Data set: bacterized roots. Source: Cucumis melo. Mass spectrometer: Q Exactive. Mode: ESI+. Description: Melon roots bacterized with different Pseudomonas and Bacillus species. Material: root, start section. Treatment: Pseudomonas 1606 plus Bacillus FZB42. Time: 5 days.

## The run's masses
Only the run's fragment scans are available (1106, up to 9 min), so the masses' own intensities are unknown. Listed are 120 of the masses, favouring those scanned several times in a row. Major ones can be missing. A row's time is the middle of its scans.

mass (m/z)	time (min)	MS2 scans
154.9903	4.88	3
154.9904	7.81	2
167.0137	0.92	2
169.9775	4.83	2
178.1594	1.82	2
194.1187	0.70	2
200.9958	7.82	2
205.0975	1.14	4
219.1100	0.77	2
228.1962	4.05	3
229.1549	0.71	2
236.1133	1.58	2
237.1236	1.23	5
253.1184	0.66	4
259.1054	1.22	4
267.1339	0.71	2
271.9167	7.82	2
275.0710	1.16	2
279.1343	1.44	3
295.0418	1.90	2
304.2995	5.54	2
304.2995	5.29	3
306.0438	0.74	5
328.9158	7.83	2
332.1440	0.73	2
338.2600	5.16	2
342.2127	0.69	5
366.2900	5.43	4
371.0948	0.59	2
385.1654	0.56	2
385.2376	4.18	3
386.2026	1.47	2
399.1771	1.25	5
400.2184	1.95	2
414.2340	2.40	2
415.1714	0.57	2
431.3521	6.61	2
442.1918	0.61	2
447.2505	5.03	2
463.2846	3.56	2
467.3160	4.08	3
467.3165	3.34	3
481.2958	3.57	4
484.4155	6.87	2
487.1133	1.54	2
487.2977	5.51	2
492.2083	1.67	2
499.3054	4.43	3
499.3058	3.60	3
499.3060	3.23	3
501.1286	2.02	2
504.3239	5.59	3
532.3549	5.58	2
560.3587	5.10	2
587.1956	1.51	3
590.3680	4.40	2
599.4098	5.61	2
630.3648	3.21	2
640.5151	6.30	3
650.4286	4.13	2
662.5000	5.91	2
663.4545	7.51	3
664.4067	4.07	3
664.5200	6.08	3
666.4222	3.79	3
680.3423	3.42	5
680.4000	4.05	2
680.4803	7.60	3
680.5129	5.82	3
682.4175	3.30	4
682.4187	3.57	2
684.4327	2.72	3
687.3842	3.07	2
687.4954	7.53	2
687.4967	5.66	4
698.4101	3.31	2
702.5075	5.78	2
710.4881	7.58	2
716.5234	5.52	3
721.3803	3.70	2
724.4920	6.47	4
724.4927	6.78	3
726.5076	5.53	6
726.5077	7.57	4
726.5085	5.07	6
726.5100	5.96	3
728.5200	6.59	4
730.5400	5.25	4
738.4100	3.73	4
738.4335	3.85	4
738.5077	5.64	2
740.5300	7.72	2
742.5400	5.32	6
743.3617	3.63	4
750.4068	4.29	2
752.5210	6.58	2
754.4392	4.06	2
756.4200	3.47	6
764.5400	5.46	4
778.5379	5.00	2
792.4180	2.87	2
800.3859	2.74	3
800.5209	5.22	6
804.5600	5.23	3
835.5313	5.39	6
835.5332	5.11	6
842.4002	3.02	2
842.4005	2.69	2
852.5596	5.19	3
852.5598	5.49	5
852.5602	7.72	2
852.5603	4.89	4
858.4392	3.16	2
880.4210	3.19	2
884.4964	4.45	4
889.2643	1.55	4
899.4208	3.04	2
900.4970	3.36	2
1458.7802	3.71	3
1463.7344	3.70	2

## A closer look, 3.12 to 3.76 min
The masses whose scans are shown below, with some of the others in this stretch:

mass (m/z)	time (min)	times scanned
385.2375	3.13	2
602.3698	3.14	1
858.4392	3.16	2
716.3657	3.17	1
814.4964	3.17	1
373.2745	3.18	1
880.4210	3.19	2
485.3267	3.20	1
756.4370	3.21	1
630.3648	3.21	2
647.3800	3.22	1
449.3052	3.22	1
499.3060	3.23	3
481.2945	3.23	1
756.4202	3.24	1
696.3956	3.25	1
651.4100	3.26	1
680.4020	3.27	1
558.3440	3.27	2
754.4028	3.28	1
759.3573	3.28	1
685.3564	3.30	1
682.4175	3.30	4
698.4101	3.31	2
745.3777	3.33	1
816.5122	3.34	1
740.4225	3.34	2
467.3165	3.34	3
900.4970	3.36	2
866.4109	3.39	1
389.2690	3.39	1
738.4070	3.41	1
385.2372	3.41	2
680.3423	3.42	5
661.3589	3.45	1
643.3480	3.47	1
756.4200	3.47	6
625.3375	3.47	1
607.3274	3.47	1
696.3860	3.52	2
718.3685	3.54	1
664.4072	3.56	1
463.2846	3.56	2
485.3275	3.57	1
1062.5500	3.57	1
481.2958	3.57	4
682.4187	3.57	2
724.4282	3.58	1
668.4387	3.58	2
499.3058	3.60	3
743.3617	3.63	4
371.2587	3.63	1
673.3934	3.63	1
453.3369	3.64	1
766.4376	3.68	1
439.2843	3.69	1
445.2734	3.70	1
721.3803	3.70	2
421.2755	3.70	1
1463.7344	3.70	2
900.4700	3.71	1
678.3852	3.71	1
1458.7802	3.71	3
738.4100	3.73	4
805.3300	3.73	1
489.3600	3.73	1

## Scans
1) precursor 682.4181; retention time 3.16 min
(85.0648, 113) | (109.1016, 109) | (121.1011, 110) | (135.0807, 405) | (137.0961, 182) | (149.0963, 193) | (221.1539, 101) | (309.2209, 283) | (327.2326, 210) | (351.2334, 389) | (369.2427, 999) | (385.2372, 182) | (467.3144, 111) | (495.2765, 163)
Ion C36H60NO11+, likely [M+NH4]+ of C36H56O11; structure open. This scan alone may not settle the call.
Peak formulas, by exact mass:
  m/z 385.2372 C24H33O4+
  m/z 369.2427 C24H33O3+
  m/z 351.2334 C24H31O2+
  m/z 327.2326 C22H31O2+
  m/z 309.2209 C22H29O+
  m/z 221.1539 C14H21O2+
  m/z 149.0963 C10H13O+
  m/z 137.0961 C9H13O+
  m/z 135.0807 C9H11O+
  m/z 109.1016 C8H13+
  m/z 85.0648 C5H9O+

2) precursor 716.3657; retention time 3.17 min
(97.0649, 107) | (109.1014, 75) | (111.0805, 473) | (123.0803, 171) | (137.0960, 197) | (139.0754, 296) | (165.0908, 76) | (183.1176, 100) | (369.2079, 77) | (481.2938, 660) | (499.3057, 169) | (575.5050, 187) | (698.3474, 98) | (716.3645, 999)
By mass alone: 137.0960 C9H13O+, 111.0805 C7H11O+, 109.1014 C8H13+, 97.0649 C6H9O+. Tentative formulas, best first: C38H54NO12+, score 0.36.

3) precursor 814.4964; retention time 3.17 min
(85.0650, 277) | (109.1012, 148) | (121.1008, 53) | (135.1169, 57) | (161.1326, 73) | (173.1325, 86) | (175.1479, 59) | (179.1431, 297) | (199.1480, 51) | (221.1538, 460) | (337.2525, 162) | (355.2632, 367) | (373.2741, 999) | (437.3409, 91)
Ion C42H72NO14+, likely [M+NH4]+ of C42H68O14; structure open. Another ion of the same compound would help confirm this.
Peak formulas, by exact mass:
  m/z 437.3409 C30H45O2+
  m/z 373.2741 C24H37O3+
  m/z 355.2632 C24H35O2+
  m/z 337.2525 C24H33O+
  m/z 221.1538 C14H21O2+
  m/z 199.1480 C15H19+
  m/z 179.1431 C12H19O+
  m/z 175.1479 C13H19+
  m/z 173.1325 C13H17+
  m/z 161.1326 C12H17+
  m/z 135.1169 C10H15+
  m/z 109.1012 C8H13+
  m/z 85.0650 C5H9O+

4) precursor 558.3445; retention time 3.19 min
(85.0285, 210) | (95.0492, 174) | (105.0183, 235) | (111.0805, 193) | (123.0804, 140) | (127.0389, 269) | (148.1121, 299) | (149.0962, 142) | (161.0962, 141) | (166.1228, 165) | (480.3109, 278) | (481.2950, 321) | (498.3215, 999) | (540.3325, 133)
Tentatively CC(=O)OC(C)(C)C=CC(=O)C(C)(O)C1C(O)CC2(C)C3CC=C4C(CC(N)C(=O)C4(C)C)C3(C)C(=O)CC12C (C32H47NO7, [M+H]+). Likely class: Steroids and steroid derivatives.
Ranked candidates for C32H47NO7 [M+H]+:
  0.69 CC(=O)OC(C)(C)C=CC(=O)C(C)(O)C1C(O)CC2(C)C3CC=C4C(CC(N)C(=O)C4(C)C)C3(C)C(=O)CC12C
  0.31 something else
Peak formulas, by exact mass:
  m/z 540.3325 C32H46NO6+ (loss of H2O)
  m/z 498.3215 C30H44NO5+ (loss of C2H4O2)
  m/z 481.2950 C30H41O5+ (loss of C2H7NO2)
  m/z 480.3109 C30H42NO4+ (loss of C2H6O3)
  m/z 166.1228 C10H16NO+
  m/z 161.0962 C11H13O+
  m/z 149.0962 C10H13O+
  m/z 148.1121 C10H14N+
  m/z 127.0389 C6H7O3+
  m/z 123.0804 C8H11O+
  m/z 111.0805 C7H11O+
  m/z 105.0183 C3H5O4+
  m/z 95.0492 C6H7O+
  m/z 85.0285 C4H5O2+

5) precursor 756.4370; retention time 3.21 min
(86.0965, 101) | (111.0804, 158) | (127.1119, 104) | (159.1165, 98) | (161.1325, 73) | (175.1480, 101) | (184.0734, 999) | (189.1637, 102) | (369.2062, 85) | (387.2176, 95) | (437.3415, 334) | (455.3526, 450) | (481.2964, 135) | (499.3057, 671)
By mass alone: 161.1325 C12H17+, 159.1165 C12H15+, 127.1119 C8H15O+, 111.0804 C7H11O+, 86.0965 C5H12N+.

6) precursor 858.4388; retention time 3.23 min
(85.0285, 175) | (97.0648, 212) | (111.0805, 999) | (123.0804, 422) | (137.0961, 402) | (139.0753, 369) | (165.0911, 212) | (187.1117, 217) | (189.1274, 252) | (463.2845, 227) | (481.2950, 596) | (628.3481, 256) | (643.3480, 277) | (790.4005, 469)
By mass alone: 137.0961 C9H13O+, 123.0804 C8H11O+, 111.0805 C7H11O+, 97.0648 C6H9O+, 85.0285 C4H5O2+.

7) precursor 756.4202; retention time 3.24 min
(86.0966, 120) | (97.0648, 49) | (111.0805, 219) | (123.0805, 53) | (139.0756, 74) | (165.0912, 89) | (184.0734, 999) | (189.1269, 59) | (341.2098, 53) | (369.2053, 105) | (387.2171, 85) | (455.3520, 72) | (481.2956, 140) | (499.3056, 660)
By mass alone: 123.0805 C8H11O+, 111.0805 C7H11O+, 86.0966 C5H12N+.

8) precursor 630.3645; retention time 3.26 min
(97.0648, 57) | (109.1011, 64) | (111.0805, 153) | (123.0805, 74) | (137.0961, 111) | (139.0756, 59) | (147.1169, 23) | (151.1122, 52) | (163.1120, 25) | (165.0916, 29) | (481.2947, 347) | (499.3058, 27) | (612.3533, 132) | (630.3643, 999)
Tentative composition C35H52NO9+. Another ion of the same compound would help confirm this.
Peak formulas, by exact mass:
  m/z 630.3643 precursor
  m/z 612.3533 C35H50NO8+ (loss of H2O)
  m/z 499.3058 C30H43O6+
  m/z 481.2947 C30H41O5+
  m/z 165.0916 C10H13O2+
  m/z 163.1120 C11H15O+
  m/z 151.1122 C10H15O+
  m/z 147.1169 C11H15+
  m/z 139.0756 C8H11O2+
  m/z 137.0961 C9H13O+
  m/z 123.0805 C8H11O+
  m/z 111.0805 C7H11O+
  m/z 109.1011 C8H13+
  m/z 97.0648 C6H9O+

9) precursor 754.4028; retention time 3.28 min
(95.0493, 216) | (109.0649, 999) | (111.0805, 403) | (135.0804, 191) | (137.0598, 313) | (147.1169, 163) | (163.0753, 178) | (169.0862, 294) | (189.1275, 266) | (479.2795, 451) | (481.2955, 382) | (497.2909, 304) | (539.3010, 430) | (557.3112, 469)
Ion C38H60NO14+, likely [M+NH4]+ of C38H56O14; structure open.
Peak formulas, by exact mass:
  m/z 557.3112 C32H45O8+
  m/z 497.2909 C30H41O6+
  m/z 481.2955 C30H41O5+
  m/z 189.1275 C13H17O+
  m/z 169.0862 C9H13O3+
  m/z 163.0753 C10H11O2+
  m/z 147.1169 C11H15+
  m/z 137.0598 C8H9O2+
  m/z 135.0804 C9H11O+
  m/z 111.0805 C7H11O+
  m/z 109.0649 C7H9O+
  m/z 95.0493 C6H7O+

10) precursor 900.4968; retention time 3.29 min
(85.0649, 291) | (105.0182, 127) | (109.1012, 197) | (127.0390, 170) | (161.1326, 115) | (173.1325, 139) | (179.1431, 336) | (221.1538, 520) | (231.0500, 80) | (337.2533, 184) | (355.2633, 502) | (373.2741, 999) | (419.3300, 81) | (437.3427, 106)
Ion C45H74NO17+, likely [M+NH4]+ of C45H70O17; structure open.
Peak formulas, by exact mass:
  m/z 437.3427 C30H45O2+
  m/z 419.3300 C30H43O+
  m/z 373.2741 C24H37O3+
  m/z 355.2633 C24H35O2+
  m/z 337.2533 C24H33O+
  m/z 231.0500 C9H11O7+
  m/z 221.1538 C14H21O2+
  m/z 179.1431 C12H19O+
  m/z 173.1325 C13H17+
  m/z 161.1326 C12H17+
  m/z 127.0390 C6H7O3+
  m/z 109.1012 C8H13+
  m/z 105.0182 C3H5O4+
  m/z 85.0649 C5H9O+

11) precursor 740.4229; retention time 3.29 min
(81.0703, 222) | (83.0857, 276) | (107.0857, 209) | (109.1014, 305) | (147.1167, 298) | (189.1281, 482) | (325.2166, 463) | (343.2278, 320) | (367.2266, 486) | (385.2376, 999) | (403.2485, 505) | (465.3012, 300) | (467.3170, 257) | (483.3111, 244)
Ion C38H62NO13+, likely [M+NH4]+ of C38H58O13; structure open. Likely class: Steroids and steroid derivatives.
Ranked candidates for C38H58O13 [M+NH4]+:
  0.14 CC(=O)OC(C)(C)C=CC(O)C(C)(O)C1C(O)CC2(C)C3CC=C4C(CC(OC5OC(CO)C(O)C(O)C5O)C(=O)C4(C)C)C3(C)C(=O)CC12C (in silico)
  0.86 something else
Peak formulas, by exact mass:
  m/z 483.3111 C30H43O5+
  m/z 467.3170 C30H43O4+
  m/z 403.2485 C24H35O5+
  m/z 385.2376 C24H33O4+
  m/z 367.2266 C24H31O3+
  m/z 343.2278 C22H31O3+
  m/z 325.2166 C22H29O2+
  m/z 189.1281 C13H17O+
  m/z 147.1167 C11H15+
  m/z 109.1014 C8H13+
  m/z 107.0857 C8H11+
  m/z 83.0857 C6H11+
  m/z 81.0703 C6H9+

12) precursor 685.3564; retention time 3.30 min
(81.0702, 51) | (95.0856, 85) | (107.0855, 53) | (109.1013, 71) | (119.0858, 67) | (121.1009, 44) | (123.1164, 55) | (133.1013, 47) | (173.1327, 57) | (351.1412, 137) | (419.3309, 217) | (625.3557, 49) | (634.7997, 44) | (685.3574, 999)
Ion C36H54NaO11+, likely [M+Na]+ of C36H54O11; structure open. Likely class: Steroids and steroid derivatives.
Ranked candidates for C36H54O11 [M+Na]+:
  0.06 PicfeltarraeninX, CC(C)C1=CC(=O)C(C)(C2C(O)CC3(C)C4CC=C5C(CC(OC6OC(CO)C(O)C(O)C6O)C(O)C5(C)C)C4(C)C(=O)CC23C)O1
  0.05 C=C(C)CCC(=O)C(C)(O)C1C(O)CC2(C)C3CC=C4C(CC(OC5OC(CO)C(O)C(O)C5O)C(=O)C4(C)C)C3(C)C(=O)CC12C (in silico)
  0.89 something else
Peak formulas, by exact mass:
  m/z 685.3574 precursor
  m/z 419.3309 C30H43O+
  m/z 351.1412 C16H24NaO7+
  m/z 173.1327 C13H17+
  m/z 133.1013 C10H13+
  m/z 123.1164 C9H15+
  m/z 119.0858 C9H11+
  m/z 109.1013 C8H13+
  m/z 107.0855 C8H11+
  m/z 95.0856 C7H11+
  m/z 81.0702 C6H9+

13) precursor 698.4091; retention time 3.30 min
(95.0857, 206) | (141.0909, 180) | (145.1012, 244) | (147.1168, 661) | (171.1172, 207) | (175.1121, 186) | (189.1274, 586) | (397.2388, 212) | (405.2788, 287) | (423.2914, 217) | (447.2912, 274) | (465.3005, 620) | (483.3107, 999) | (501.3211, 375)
Ion formula C36H60NO12+; adduct and structure open.
Peak formulas, by exact mass:
  m/z 501.3211 C30H45O6+
  m/z 189.1274 C13H17O+
  m/z 175.1121 C12H15O+
  m/z 171.1172 C13H15+
  m/z 147.1168 C11H15+
  m/z 145.1012 C11H13+
  m/z 141.0909 C8H13O2+
  m/z 95.0857 C7H11+

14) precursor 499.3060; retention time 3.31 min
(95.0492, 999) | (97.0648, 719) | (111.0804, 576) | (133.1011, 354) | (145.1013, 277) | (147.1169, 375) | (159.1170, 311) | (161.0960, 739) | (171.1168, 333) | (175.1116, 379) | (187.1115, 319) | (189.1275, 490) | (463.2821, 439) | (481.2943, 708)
Ion formula C30H43O6+; adduct and structure open. Likely class: Steroids and steroid derivatives. Possibly formed in the source.
Peak formulas, by exact mass:
  m/z 481.2943 C30H41O5+ (loss of H2O)
  m/z 189.1275 C13H17O+
  m/z 187.1115 C13H15O+
  m/z 175.1116 C12H15O+
  m/z 171.1168 C13H15+
  m/z 161.0960 C11H13O+
  m/z 159.1170 C12H15+
  m/z 147.1169 C11H15+
  m/z 145.1013 C11H13+
  m/z 133.1011 C10H13+
  m/z 111.0804 C7H11O+
  m/z 97.0648 C6H9O+
  m/z 95.0492 C6H7O+

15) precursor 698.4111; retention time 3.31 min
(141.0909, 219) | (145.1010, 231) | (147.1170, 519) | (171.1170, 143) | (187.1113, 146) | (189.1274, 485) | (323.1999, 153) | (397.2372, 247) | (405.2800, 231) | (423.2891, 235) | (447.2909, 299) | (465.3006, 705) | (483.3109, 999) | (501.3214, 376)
Ion formula C36H60NO12+; adduct and structure open.
Peak formulas, by exact mass:
  m/z 501.3214 C30H45O6+
  m/z 323.1999 C22H27O2+
  m/z 189.1274 C13H17O+
  m/z 187.1113 C13H15O+
  m/z 171.1170 C13H15+
  m/z 147.1170 C11H15+
  m/z 145.1010 C11H13+
  m/z 141.0909 C8H13O2+

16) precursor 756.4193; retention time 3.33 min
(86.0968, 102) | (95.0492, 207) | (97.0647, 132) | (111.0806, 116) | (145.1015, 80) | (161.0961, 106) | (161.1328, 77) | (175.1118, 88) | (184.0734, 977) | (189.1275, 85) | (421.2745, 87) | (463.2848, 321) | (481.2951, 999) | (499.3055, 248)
By mass alone: 161.1328 C12H17+, 145.1015 C11H13+, 111.0806 C7H11O+, 97.0647 C6H9O+, 95.0492 C6H7O+, 86.0968 C5H12N+.

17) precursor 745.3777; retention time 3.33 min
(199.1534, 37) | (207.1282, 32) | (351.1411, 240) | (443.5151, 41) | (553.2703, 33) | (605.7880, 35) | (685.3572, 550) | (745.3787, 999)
Comes out with scan 11, and the two masses fit one molecule, C38H58O13, as [M+NH4]+ there and [M+Na]+ here. [M+Na]+ of C38H58O13; probably Arvenin II, CC(=O)OC(C)(C)CCC(=O)C(C)(O)C1C(O)CC2(C)C3CC=C4C(CC(OC5OC(CO)C(O)C(O)C5O)C(=O)C4(C)C)C3(C)C(=O)CC12C or a near isomer. Likely class: Steroids and steroid derivatives.
Ranked candidates for C38H58O13 [M+Na]+:
  0.24 Arvenin II, CC(=O)OC(C)(C)CCC(=O)C(C)(O)C1C(O)CC2(C)C3CC=C4C(CC(OC5OC(CO)C(O)C(O)C5O)C(=O)C4(C)C)C3(C)C(=O)CC12C
  0.76 something else
Peak formulas, by exact mass:
  m/z 745.3787 precursor
  m/z 685.3572 C36H54NaO11+ (loss of C2H4O2)
  m/z 351.1411 C16H24NaO7+

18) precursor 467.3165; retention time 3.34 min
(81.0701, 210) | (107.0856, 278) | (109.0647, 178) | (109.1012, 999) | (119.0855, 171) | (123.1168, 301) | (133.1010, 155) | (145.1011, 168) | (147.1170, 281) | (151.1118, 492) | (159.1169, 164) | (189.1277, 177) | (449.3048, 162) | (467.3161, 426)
Ion formula C30H43O4+; adduct and structure open.
Peak formulas, by exact mass:
  m/z 467.3161 precursor
  m/z 449.3048 C30H41O3+ (loss of H2O)
  m/z 189.1277 C13H17O+
  m/z 159.1169 C12H15+
  m/z 151.1118 C10H15O+
  m/z 147.1170 C11H15+
  m/z 145.1011 C11H13+
  m/z 133.1010 C10H13+
  m/z 123.1168 C9H15+
  m/z 119.0855 C9H11+
  m/z 109.1012 C8H13+
  m/z 109.0647 C7H9O+
  m/z 107.0856 C8H11+
  m/z 81.0701 C6H9+

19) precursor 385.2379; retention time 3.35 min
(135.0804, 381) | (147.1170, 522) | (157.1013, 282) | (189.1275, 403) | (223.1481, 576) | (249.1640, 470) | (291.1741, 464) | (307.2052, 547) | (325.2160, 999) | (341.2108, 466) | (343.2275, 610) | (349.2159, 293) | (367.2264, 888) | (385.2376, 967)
Ion formula C24H33O4+; adduct and structure open.
Peak formulas, by exact mass:
  m/z 385.2376 precursor
  m/z 367.2264 C24H31O3+ (loss of H2O)
  m/z 349.2159 C24H29O2+ (loss of 2 H2O)
  m/z 343.2275 C22H31O3+ (loss of C2H2O)
  m/z 341.2108 C22H29O3+ (loss of C2H4O)
  m/z 325.2160 C22H29O2+ (loss of C2H4O2)
  m/z 307.2052 C22H27O+ (loss of C2H6O3)
  m/z 291.1741 C21H23O+
  m/z 249.1640 C19H21+
  m/z 223.1481 C17H19+
  m/z 189.1275 C13H17O+
  m/z 157.1013 C12H13+
  m/z 147.1170 C11H15+
  m/z 135.0804 C9H11O+

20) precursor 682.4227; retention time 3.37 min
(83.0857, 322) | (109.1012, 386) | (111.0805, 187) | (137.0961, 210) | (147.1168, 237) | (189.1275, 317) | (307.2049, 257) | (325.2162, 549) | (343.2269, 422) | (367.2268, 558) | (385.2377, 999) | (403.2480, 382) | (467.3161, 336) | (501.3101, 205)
By mass alone: 147.1168 C11H15+, 137.0961 C9H13O+, 111.0805 C7H11O+, 109.1012 C8H13+, 83.0857 C6H11+. Tentative formulas, best first: C42H56N3O5+, score 0.08.

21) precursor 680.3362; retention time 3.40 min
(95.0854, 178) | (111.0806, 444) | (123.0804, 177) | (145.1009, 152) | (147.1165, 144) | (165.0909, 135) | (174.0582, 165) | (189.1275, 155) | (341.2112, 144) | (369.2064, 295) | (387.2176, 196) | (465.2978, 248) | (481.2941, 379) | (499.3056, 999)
Formula only (level 4): C38H42FN7O4, [M+H]+.
Peak formulas, by exact mass:
  m/z 189.1275 C13H17O+
  m/z 174.0582 C10H7FN2+•
  m/z 165.0909 C10H13O2+
  m/z 147.1165 C11H15+
  m/z 145.1009 C11H13+
  m/z 123.0804 C8H11O+
  m/z 111.0806 C7H11O+
  m/z 95.0854 C7H11+

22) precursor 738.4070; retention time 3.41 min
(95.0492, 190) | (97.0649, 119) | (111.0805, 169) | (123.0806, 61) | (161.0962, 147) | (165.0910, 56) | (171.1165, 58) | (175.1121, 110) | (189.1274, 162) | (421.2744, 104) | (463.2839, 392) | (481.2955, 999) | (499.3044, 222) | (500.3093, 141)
Level 3: C38H56O13 | [M+NH4]+ | Cucurbitacin B 2-O-beta-D-glucoside or isomer | CC(=O)OC(C)(C)C=CC(=O)C(C)(O)C1C(O)CC2(C)C3CC=C4C(CC(OC5OC(CO)C(O)C(O)C5O)C(=O)C4(C)C)C3(C)C(=O)CC12C. Belongs to Steroids and steroid derivatives.
Peak formulas, by exact mass:
  m/z 499.3044 C30H43O6+
  m/z 481.2955 C30H41O5+
  m/z 421.2744 C28H37O3+
  m/z 189.1274 C13H17O+
  m/z 175.1121 C12H15O+
  m/z 171.1165 C13H15+
  m/z 165.0910 C10H13O2+
  m/z 161.0962 C11H13O+
  m/z 123.0806 C8H11O+
  m/z 111.0805 C7H11O+
  m/z 97.0649 C6H9O+
  m/z 95.0492 C6H7O+

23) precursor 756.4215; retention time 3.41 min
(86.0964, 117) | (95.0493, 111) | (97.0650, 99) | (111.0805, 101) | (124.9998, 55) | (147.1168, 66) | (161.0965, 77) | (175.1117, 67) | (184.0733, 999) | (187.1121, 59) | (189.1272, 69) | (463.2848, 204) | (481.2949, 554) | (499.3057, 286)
By mass alone: 147.1168 C11H15+, 111.0805 C7H11O+, 97.0650 C6H9O+, 95.0493 C6H7O+, 86.0964 C5H12N+.

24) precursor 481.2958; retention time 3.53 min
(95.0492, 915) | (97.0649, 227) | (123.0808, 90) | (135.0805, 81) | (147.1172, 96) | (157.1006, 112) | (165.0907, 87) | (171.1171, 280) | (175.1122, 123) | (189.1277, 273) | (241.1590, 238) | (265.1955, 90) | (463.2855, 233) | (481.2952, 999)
Ion formula C30H41O5+; adduct and structure open. Likely class: Steroids and steroid derivatives.
Peak formulas, by exact mass:
  m/z 481.2952 precursor
  m/z 463.2855 C30H39O4+ (loss of H2O)
  m/z 265.1955 C20H25+
  m/z 241.1590 C17H21O+
  m/z 189.1277 C13H17O+
  m/z 175.1122 C12H15O+
  m/z 171.1171 C13H15+
  m/z 165.0907 C10H13O2+
  m/z 157.1006 C12H13+
  m/z 147.1172 C11H15+
  m/z 135.0805 C9H11O+
  m/z 123.0808 C8H11O+
  m/z 97.0649 C6H9O+
  m/z 95.0492 C6H7O+

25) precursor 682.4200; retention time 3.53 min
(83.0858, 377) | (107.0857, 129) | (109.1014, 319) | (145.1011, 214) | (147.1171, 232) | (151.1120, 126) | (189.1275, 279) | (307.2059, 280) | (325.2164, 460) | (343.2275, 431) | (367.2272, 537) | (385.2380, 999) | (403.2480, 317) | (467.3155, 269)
Ion C36H60NO11+, likely [M+NH4]+ of C36H56O11; structure open.
Peak formulas, by exact mass:
  m/z 403.2480 C24H35O5+
  m/z 385.2380 C24H33O4+
  m/z 367.2272 C24H31O3+
  m/z 343.2275 C22H31O3+
  m/z 325.2164 C22H29O2+
  m/z 307.2059 C22H27O+
  m/z 189.1275 C13H17O+
  m/z 151.1120 C10H15O+
  m/z 147.1171 C11H15+
  m/z 145.1011 C11H13+
  m/z 109.1014 C8H13+
  m/z 107.0857 C8H11+
  m/z 83.0858 C6H11+

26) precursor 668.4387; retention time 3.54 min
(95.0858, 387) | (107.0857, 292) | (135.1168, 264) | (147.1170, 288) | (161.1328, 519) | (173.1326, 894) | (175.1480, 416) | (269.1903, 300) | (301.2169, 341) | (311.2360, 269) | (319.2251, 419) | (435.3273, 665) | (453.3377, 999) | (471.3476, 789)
Ion C36H62NO10+, likely [M+NH4]+ of C36H58O10; structure open.
Peak formulas, by exact mass:
  m/z 471.3476 C30H47O4+
  m/z 311.2360 C22H31O+
  m/z 301.2169 C20H29O2+
  m/z 269.1903 C19H25O+
  m/z 175.1480 C13H19+
  m/z 173.1326 C13H17+
  m/z 161.1328 C12H17+
  m/z 147.1170 C11H15+
  m/z 135.1168 C10H15+
  m/z 107.0857 C8H11+
  m/z 95.0858 C7H11+

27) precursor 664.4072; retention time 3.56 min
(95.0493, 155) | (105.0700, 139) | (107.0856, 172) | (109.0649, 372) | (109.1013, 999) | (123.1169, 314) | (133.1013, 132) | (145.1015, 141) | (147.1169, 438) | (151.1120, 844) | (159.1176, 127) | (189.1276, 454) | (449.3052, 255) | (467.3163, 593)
Ion C36H58NO10+, likely [M+NH4]+ of C36H54O10; structure open.
Peak formulas, by exact mass:
  m/z 467.3163 C30H43O4+
  m/z 189.1276 C13H17O+
  m/z 159.1176 C12H15+
  m/z 151.1120 C10H15O+
  m/z 147.1169 C11H15+
  m/z 145.1015 C11H13+
  m/z 133.1013 C10H13+
  m/z 123.1169 C9H15+
  m/z 109.1013 C8H13+
  m/z 109.0649 C7H9O+
  m/z 107.0856 C8H11+
  m/z 105.0700 C8H9+
  m/z 95.0493 C6H7O+

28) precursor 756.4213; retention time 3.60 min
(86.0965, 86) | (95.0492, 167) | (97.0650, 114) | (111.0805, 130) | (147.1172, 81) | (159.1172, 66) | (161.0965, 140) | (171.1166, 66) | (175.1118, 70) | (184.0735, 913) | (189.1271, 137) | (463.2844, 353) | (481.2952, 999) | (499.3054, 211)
Level 4: C38H62NO14+.
Peak formulas, by exact mass:
  m/z 499.3054 C30H43O6+
  m/z 189.1271 C13H17O+
  m/z 175.1118 C12H15O+
  m/z 171.1166 C13H15+
  m/z 161.0965 C11H13O+
  m/z 159.1172 C12H15+
  m/z 147.1172 C11H15+
  m/z 111.0805 C7H11O+
  m/z 97.0650 C6H9O+
  m/z 95.0492 C6H7O+
  m/z 86.0965 C5H12N+

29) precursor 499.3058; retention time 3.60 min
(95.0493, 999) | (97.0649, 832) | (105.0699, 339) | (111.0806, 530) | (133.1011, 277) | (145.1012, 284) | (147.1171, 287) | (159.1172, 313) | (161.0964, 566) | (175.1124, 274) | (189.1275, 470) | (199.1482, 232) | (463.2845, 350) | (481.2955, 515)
Ion formula C30H43O6+; adduct and structure open. Likely class: Steroids and steroid derivatives.
Peak formulas, by exact mass:
  m/z 481.2955 C30H41O5+ (loss of H2O)
  m/z 463.2845 C30H39O4+ (loss of 2 H2O)
  m/z 199.1482 C15H19+
  m/z 189.1275 C13H17O+
  m/z 175.1124 C12H15O+
  m/z 161.0964 C11H13O+
  m/z 159.1172 C12H15+
  m/z 147.1171 C11H15+
  m/z 145.1012 C11H13+
  m/z 133.1011 C10H13+
  m/z 111.0806 C7H11O+
  m/z 105.0699 C8H9+
  m/z 97.0649 C6H9O+
  m/z 95.0493 C6H7O+

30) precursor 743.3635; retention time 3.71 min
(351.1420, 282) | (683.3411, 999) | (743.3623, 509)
[M+Na]+ of C38H56O13; probably Cucurbitacin B 2-O-beta-D-glucoside, CC(=O)OC(C)(C)C=CC(=O)C(C)(O)C1C(O)CC2(C)C3CC=C4C(CC(OC5OC(CO)C(O)C(O)C5O)C(=O)C4(C)C)C3(C)C(=O)CC12C or a near isomer.
Ranked candidates for C38H56O13 [M+Na]+:
  0.49 Cucurbitacin B 2-O-beta-D-glucoside, CC(=O)OC(C)(C)C=CC(=O)C(C)(O)C1C(O)CC2(C)C3CC=C4C(CC(OC5OC(CO)C(O)C(O)C5O)C(=O)C4(C)C)C3(C)C(=O)CC12C
  0.05 CC(=O)OC(C)(C)C=CC(=O)C(C)(O)C1C(OC2OC(CO)C(O)C(O)C2O)CC2(C)C3CC=C4C(CC(O)C(=O)C4(C)C)C3(C)C(=O)CC12C
  0.05 CC(=O)OC(C)(C)C=CC(=O)C(C)(O)C1C(O)CC2(C)C3CC=C4C(CC5OC6OC(CO)C(O)C(O)C6OC5(O)C4(C)C)C3(C)C(=O)CC12C
  0.41 something else
Peak formulas, by exact mass:
  m/z 743.3623 precursor
  m/z 683.3411 C36H52NaO11+ (loss of C2H4O2)
  m/z 351.1420 C16H24NaO7+

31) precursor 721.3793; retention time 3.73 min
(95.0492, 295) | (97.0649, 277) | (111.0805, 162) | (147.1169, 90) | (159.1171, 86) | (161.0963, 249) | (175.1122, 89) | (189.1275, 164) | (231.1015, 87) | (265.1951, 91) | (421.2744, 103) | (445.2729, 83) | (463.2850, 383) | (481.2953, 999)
Elutes with scan 30, and together they fit one molecule, C38H56O13, as [M+Na]+ there and [M+H]+ here. Neutral formula C38H56O13 ([M+H]+); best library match Cucurbitacin B 2-O-beta-D-glucoside, SMILES CC(=O)OC(C)(C)C=CC(=O)C(C)(O)C1C(O)CC2(C)C3CC=C4C(CC(OC5OC(CO)C(O)C(O)C5O)C(=O)C4(C)C)C3(C)C(=O)CC12C. Stereochemistry is not determined. (Steroids and steroid derivatives).
Peak formulas, by exact mass:
  m/z 481.2953 C30H41O5+
  m/z 463.2850 C30H39O4+
  m/z 421.2744 C28H37O3+
  m/z 265.1951 C20H25+
  m/z 231.1015 C14H15O3+
  m/z 189.1275 C13H17O+
  m/z 175.1122 C12H15O+
  m/z 161.0963 C11H13O+
  m/z 159.1171 C12H15+
  m/z 147.1169 C11H15+
  m/z 111.0805 C7H11O+
  m/z 97.0649 C6H9O+
  m/z 95.0492 C6H7O+

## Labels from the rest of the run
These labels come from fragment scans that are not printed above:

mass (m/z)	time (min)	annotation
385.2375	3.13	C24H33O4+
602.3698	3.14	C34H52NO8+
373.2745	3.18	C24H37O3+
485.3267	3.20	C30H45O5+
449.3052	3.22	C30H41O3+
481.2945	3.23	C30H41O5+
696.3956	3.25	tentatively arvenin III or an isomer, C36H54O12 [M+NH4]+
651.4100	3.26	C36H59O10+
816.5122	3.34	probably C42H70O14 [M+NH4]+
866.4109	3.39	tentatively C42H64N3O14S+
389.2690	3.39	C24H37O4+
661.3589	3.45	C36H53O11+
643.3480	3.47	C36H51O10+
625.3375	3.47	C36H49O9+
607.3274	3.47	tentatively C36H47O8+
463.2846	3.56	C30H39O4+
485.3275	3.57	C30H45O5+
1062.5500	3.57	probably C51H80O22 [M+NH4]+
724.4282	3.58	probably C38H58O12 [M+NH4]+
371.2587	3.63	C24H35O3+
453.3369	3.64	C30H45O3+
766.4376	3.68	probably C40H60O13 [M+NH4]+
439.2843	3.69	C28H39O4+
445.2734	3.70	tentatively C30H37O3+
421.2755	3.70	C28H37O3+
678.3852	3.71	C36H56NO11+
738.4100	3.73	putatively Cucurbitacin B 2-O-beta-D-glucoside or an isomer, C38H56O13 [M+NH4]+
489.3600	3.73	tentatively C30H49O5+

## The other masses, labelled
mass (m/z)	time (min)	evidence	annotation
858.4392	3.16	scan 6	unassigned
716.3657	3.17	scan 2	unassigned
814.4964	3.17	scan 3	probably C42H68O14 [M+NH4]+
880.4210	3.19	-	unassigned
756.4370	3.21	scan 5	unassigned
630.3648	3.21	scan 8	tentatively C35H52NO9+
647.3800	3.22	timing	probably [M+H-H2O]+ of the molecule that gives 682.4175 (C36H56O11)
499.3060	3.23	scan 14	C30H43O6+
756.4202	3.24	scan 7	unassigned
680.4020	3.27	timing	probably [M+NH4]+ of the molecule that gives 685.3564 (C36H54O11)
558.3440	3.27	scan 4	tentatively CC(=O)OC(C)(C)C=CC(=O)C(C)(O)C1C(O)CC2(C)C3CC=C4C(CC(N)C(=O)C4(C)C)C3(C)C(=O)CC12C, C32H47NO7 [M+H]+
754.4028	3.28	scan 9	probably C38H56O14 [M+NH4]+
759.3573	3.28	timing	probably [M+Na]+ of the molecule that gives 754.4028 (C38H56O14)
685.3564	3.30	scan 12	probably C36H54O11 [M+Na]+
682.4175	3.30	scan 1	probably C36H56O11 [M+NH4]+
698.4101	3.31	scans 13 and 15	C36H60NO12+
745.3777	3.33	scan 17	likely Arvenin II or an isomer, C38H58O13 [M+Na]+
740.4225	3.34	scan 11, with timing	probably [M+NH4]+ of the molecule that gives 745.3777 (likely Arvenin II or an isomer)
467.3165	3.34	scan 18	C30H43O4+
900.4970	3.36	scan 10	probably C45H70O17 [M+NH4]+
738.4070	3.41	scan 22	tentatively Cucurbitacin B 2-O-beta-D-glucoside or an isomer, C38H56O13 [M+NH4]+
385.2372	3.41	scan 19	C24H33O4+
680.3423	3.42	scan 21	probably C38H42FN7O4 [M+H]+
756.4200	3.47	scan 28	C38H62NO14+
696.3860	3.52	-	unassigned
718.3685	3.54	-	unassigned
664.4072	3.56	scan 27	probably C36H54O10 [M+NH4]+
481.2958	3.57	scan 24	C30H41O5+
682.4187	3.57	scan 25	probably C36H56O11 [M+NH4]+
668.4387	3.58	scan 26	probably C36H58O10 [M+NH4]+
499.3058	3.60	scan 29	C30H43O6+
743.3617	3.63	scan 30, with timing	probably [M+Na]+ of the molecule that gives 721.3803 (putatively Cucurbitacin B 2-O-beta-D-glucoside or an isomer)
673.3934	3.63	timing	probably [M+Na]+ of the molecule that gives 668.4387 (C36H58O10)
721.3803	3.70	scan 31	putatively Cucurbitacin B 2-O-beta-D-glucoside or an isomer, C38H56O13 [M+H]+
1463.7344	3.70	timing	probably [2M+Na]+ of the molecule that gives 721.3803 (putatively Cucurbitacin B 2-O-beta-D-glucoside or an isomer)
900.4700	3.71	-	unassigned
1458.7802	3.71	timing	probably [2M+NH4]+ of the molecule that gives 721.3803 (putatively Cucurbitacin B 2-O-beta-D-glucoside or an isomer)
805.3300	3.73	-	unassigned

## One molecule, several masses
- At 3.28 min, 2 masses probably come from one molecule, C38H56O14: 754.4028 [M+NH4]+ and 759.3573 [M+Na]+.
- At 3.30 min, 2 masses probably come from one molecule, C36H54O11: 685.3564 [M+Na]+ and 680.4020 [M+NH4]+.
- At 3.30 min, 2 masses probably come from one molecule, C36H56O11: 682.4175 [M+NH4]+ and 647.3800 [M+H-H2O]+.
- At 3.33 min, 2 masses probably come from one molecule, likely Arvenin II or an isomer (C38H58O13): 745.3777 [M+Na]+ and 740.4225 [M+NH4]+.
- At 3.58 min, 2 masses probably come from one molecule, C36H58O10: 668.4387 [M+NH4]+ and 673.3934 [M+Na]+.
- At 3.70 min, 4 masses probably come from one molecule, putatively Cucurbitacin B 2-O-beta-D-glucoside or an isomer (C38H56O13): 721.3803 [M+H]+, 743.3617 [M+Na]+, 1463.7344 [2M+Na]+ and 1458.7802 [2M+NH4]+.